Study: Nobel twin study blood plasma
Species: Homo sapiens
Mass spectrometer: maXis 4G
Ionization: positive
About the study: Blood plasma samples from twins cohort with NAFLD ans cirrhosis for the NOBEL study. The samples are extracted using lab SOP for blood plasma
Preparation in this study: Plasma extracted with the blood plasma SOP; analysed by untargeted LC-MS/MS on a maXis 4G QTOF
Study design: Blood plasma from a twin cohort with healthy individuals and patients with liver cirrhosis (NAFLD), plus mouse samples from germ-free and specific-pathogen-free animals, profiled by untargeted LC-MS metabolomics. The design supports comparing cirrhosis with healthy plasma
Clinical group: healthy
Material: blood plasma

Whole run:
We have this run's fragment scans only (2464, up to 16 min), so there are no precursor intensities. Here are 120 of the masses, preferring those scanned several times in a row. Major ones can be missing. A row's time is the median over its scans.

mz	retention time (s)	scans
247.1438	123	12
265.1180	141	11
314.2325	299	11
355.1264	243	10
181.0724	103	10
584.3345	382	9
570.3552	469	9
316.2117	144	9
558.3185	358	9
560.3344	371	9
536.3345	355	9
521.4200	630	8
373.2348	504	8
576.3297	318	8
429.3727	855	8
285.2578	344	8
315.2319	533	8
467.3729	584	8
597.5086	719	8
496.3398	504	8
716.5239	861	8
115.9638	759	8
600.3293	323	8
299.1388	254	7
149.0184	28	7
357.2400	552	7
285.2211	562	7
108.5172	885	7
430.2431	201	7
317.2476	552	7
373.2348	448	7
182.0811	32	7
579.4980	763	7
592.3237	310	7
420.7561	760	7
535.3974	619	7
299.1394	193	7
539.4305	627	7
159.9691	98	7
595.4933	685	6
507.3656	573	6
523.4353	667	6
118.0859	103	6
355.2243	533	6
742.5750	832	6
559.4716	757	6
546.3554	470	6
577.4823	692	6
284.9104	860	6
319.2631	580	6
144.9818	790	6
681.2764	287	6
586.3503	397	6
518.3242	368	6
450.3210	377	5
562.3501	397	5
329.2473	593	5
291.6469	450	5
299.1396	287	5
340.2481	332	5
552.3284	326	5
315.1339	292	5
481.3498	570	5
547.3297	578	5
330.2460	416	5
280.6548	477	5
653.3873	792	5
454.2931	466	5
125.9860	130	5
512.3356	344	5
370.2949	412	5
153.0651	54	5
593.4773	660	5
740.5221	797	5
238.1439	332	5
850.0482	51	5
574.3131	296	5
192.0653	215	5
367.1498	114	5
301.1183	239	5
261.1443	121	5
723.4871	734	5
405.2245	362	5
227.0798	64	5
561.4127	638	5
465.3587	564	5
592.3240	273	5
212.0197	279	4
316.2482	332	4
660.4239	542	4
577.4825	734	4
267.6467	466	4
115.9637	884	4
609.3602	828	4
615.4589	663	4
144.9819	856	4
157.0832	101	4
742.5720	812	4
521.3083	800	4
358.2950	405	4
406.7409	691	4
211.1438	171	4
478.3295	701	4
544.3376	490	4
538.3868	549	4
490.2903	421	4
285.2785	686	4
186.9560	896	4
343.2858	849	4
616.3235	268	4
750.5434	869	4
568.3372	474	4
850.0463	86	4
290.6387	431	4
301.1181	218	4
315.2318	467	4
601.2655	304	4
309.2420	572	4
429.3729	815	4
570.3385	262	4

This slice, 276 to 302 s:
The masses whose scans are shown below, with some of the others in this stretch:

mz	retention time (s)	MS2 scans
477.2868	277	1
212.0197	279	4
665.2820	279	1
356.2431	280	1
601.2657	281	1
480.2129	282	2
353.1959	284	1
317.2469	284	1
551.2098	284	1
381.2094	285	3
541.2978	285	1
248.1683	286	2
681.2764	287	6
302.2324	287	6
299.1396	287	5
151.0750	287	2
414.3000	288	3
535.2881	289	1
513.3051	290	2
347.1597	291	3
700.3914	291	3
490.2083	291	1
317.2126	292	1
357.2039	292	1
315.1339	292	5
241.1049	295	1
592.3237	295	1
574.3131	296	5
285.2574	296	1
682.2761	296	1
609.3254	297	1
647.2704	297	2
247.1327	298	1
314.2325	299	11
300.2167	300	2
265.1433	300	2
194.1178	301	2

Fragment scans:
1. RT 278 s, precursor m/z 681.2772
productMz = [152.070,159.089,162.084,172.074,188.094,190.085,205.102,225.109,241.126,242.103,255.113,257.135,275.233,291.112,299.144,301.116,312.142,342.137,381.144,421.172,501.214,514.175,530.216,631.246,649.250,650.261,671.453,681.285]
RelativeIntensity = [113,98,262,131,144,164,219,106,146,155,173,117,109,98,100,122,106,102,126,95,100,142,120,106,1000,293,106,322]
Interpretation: Losses from the precursor: CH4O to 649.250. By mass alone: 152.070 C8H10NO2+.

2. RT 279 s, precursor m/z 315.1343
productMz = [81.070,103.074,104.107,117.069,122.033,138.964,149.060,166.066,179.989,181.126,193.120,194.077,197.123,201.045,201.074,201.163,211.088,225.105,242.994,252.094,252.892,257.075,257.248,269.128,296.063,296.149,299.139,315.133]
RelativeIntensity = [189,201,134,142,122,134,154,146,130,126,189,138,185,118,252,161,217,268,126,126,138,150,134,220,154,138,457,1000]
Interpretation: Tentative composition C17H19N2O4+. This scan alone may not settle the call.

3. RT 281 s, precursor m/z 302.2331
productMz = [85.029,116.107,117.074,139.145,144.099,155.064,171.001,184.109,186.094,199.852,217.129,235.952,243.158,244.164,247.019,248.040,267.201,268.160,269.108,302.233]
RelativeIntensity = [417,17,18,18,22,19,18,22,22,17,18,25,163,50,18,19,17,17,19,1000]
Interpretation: Tentative composition C16H32NO4+.
Peak assignments: 85.029 C4H5O2+ | 116.107 C6H14NO+ | 243.158 C13H23O4+ | 302.233 C16H32NO4+ precursor

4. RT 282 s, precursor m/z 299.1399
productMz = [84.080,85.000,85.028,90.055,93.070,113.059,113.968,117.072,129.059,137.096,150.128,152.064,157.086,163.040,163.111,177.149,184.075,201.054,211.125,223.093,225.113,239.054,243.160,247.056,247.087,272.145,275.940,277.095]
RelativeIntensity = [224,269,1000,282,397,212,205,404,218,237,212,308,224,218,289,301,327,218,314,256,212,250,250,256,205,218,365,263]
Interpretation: By mass alone: 163.111 C11H15O+, 157.086 C8H13O3+, 113.059 C6H9O2+, 93.070 C7H9+, 90.055 C3H8NO2+, 85.028 C4H5O2+, 84.080 C5H10N+. Commonly read as 84.080 (lysine or pipecolate immonium), though other structures fit.

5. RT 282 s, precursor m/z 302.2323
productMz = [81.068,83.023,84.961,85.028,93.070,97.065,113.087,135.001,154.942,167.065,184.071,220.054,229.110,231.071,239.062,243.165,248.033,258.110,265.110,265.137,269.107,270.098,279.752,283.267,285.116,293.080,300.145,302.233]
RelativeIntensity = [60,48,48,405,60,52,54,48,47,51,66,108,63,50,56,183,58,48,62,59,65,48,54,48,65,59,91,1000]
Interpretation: Tentative composition C16H32NO4+.

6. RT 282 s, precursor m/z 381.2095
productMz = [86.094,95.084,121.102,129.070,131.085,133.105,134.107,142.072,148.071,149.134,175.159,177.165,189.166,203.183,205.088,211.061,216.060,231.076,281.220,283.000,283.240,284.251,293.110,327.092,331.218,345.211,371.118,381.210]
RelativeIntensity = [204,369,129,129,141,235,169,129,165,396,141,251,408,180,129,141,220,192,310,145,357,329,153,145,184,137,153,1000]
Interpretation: Tentative composition C21H33O4S+.

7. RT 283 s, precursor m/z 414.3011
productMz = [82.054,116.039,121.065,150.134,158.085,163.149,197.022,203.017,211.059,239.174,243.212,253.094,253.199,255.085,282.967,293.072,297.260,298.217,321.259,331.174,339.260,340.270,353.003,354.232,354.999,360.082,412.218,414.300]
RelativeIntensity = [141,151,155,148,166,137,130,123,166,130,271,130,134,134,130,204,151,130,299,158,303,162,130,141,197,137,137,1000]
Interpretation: Composition C26H40NO3+; not identified further. This scan alone may not settle the call. Some main peaks are unassigned, so the spectrum may be mixed.

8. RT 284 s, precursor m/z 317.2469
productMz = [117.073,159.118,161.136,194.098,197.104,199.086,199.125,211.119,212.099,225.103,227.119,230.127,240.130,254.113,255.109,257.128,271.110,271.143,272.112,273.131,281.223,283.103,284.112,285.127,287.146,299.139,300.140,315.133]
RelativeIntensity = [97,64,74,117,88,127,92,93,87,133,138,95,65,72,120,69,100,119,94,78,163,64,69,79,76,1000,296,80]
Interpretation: Tentative composition C21H33O2+. Some main peaks are unassigned, so the spectrum may be mixed.

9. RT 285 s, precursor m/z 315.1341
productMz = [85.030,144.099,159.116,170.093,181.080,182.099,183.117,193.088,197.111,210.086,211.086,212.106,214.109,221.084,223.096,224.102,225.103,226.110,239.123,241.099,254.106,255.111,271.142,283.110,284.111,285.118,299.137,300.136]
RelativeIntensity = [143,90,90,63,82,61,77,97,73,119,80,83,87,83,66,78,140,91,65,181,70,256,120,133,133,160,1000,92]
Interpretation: Tentative composition C17H19N2O4+.

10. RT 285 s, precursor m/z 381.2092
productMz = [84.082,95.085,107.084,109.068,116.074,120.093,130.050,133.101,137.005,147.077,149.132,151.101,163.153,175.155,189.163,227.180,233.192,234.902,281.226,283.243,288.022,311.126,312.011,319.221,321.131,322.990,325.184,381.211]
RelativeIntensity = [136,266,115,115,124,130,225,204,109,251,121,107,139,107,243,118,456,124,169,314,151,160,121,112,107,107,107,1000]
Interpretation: By mass alone: 149.132 C11H17+, 133.101 C10H13+, 95.085 C7H11+.

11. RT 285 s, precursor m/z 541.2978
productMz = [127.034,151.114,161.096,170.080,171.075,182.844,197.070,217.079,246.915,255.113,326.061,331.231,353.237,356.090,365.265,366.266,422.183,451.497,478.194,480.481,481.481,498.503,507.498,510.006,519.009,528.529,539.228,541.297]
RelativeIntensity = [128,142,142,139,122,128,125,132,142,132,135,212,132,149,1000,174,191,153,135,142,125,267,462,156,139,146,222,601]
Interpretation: Losses from the precursor: C6H8O6 to 365.265. By mass alone: 171.075 C7H11N2O3+, 170.080 C8H12NO3+.

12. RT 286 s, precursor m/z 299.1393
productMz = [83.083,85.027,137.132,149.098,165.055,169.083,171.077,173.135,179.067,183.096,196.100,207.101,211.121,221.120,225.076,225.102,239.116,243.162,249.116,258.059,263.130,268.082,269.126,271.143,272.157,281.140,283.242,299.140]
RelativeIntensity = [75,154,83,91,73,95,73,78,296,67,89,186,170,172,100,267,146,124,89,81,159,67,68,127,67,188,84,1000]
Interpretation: Losses from the precursor: CO to 271.143. By mass alone: 137.132 C10H17+.

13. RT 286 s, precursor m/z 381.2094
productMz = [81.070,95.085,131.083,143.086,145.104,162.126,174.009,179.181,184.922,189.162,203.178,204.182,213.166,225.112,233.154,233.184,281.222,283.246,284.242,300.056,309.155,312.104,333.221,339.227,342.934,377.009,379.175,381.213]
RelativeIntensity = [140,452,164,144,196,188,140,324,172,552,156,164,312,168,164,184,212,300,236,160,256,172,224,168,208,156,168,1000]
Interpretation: By mass alone: 143.086 C11H11+, 95.085 C7H11+.

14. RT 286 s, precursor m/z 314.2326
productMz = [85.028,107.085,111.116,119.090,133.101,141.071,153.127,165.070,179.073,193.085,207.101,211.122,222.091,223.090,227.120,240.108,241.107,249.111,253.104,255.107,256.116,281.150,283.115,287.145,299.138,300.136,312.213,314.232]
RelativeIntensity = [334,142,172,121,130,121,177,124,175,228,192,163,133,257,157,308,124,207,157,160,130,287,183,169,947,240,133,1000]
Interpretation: Composition C17H32NO4+; not identified further. This scan alone may not settle the call. Some main peaks are unassigned, so the spectrum may be mixed.

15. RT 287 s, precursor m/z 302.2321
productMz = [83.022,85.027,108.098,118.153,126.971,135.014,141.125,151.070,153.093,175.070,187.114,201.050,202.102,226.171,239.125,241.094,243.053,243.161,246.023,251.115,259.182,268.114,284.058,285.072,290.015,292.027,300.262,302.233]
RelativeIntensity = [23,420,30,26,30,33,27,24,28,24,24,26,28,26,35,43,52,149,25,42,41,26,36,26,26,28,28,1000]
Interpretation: Composition C16H32NO4+; not identified further.
Peak assignments: 85.027 C4H5O2+ | 302.233 C16H32NO4+ precursor

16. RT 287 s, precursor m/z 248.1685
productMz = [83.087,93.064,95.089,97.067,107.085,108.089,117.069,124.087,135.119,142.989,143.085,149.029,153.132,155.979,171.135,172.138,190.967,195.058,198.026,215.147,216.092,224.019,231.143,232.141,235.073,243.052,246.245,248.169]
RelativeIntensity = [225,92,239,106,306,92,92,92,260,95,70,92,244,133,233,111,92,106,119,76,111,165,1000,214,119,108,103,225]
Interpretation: Tentative composition C12H26NO2S+. This scan alone may not settle the call. Some main peaks are unassigned, so the spectrum may be mixed.

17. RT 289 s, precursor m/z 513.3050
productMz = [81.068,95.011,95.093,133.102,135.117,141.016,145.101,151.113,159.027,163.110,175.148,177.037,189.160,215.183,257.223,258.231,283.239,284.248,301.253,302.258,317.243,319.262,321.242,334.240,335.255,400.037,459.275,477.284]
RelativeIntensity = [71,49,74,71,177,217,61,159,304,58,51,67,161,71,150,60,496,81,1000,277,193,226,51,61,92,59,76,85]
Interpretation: Likely formula C27H44O9 ([M+H]+, ion C27H45O9+).

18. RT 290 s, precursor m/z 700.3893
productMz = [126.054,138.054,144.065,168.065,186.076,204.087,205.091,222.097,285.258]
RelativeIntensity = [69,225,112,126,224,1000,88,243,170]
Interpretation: Composition C35H58NO13+; not identified further. Class: Steroids and steroid derivatives.
Peak assignments: 126.054 C6H8NO2+ | 138.054 C7H8NO2+ | 144.065 C6H10NO3+ | 168.065 C8H10NO3+ | 186.076 C8H12NO4+ | 204.087 C8H14NO5+ | 222.097 C8H16NO6+

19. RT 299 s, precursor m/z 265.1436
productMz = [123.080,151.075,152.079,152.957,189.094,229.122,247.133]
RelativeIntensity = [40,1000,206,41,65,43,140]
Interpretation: Likely formula C15H20O4 ([M+H]+, ion C15H21O4+). Class: Benzopyrans.
Peak assignments: 123.080 C8H11O+ | 151.075 C9H11O2+ | 229.122 C15H17O2+

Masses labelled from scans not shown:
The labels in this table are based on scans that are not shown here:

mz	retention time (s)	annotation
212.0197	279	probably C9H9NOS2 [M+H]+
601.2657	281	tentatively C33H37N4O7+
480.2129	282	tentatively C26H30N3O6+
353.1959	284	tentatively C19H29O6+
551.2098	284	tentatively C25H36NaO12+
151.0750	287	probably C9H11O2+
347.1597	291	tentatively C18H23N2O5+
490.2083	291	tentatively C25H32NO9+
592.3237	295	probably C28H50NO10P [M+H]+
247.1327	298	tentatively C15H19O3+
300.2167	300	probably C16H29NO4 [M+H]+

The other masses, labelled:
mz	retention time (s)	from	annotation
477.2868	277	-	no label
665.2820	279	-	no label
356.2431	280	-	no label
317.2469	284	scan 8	tentatively C21H33O2+ (the spectrum may be mixed)
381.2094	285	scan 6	tentatively C21H33O4S+
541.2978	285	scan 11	no label
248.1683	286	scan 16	tentatively C12H26NO2S+ (the spectrum may be mixed)
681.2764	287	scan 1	no label
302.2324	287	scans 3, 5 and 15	tentatively C16H32NO4+
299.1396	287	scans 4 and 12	no label
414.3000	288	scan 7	probably C26H40NO3+ (the spectrum may be mixed)
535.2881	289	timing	probably [M+Na]+ of the molecule that gives 513.3051 (C27H44O9)
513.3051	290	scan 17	probably C27H44O9 [M+H]+
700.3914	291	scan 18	C35H58NO13+
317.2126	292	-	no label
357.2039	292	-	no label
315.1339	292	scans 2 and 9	tentatively C17H19N2O4+
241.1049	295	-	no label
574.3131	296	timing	probably [M+H-H2O]+ of the molecule that gives 592.3237 (C28H50NO10P)
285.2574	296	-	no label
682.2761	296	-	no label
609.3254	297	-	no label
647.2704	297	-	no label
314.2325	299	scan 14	probably C17H32NO4+ (the spectrum may be mixed)
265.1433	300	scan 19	probably C15H20O4 [M+H]+
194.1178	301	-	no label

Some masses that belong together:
- At 290 s, 2 masses probably come from one molecule, C27H44O9: 513.3051 [M+H]+ and 535.2881 [M+Na]+.
- At 295 s, 2 masses probably come from one molecule, C28H50NO10P: 592.3237 [M+H]+ and 574.3131 [M+H-H2O]+.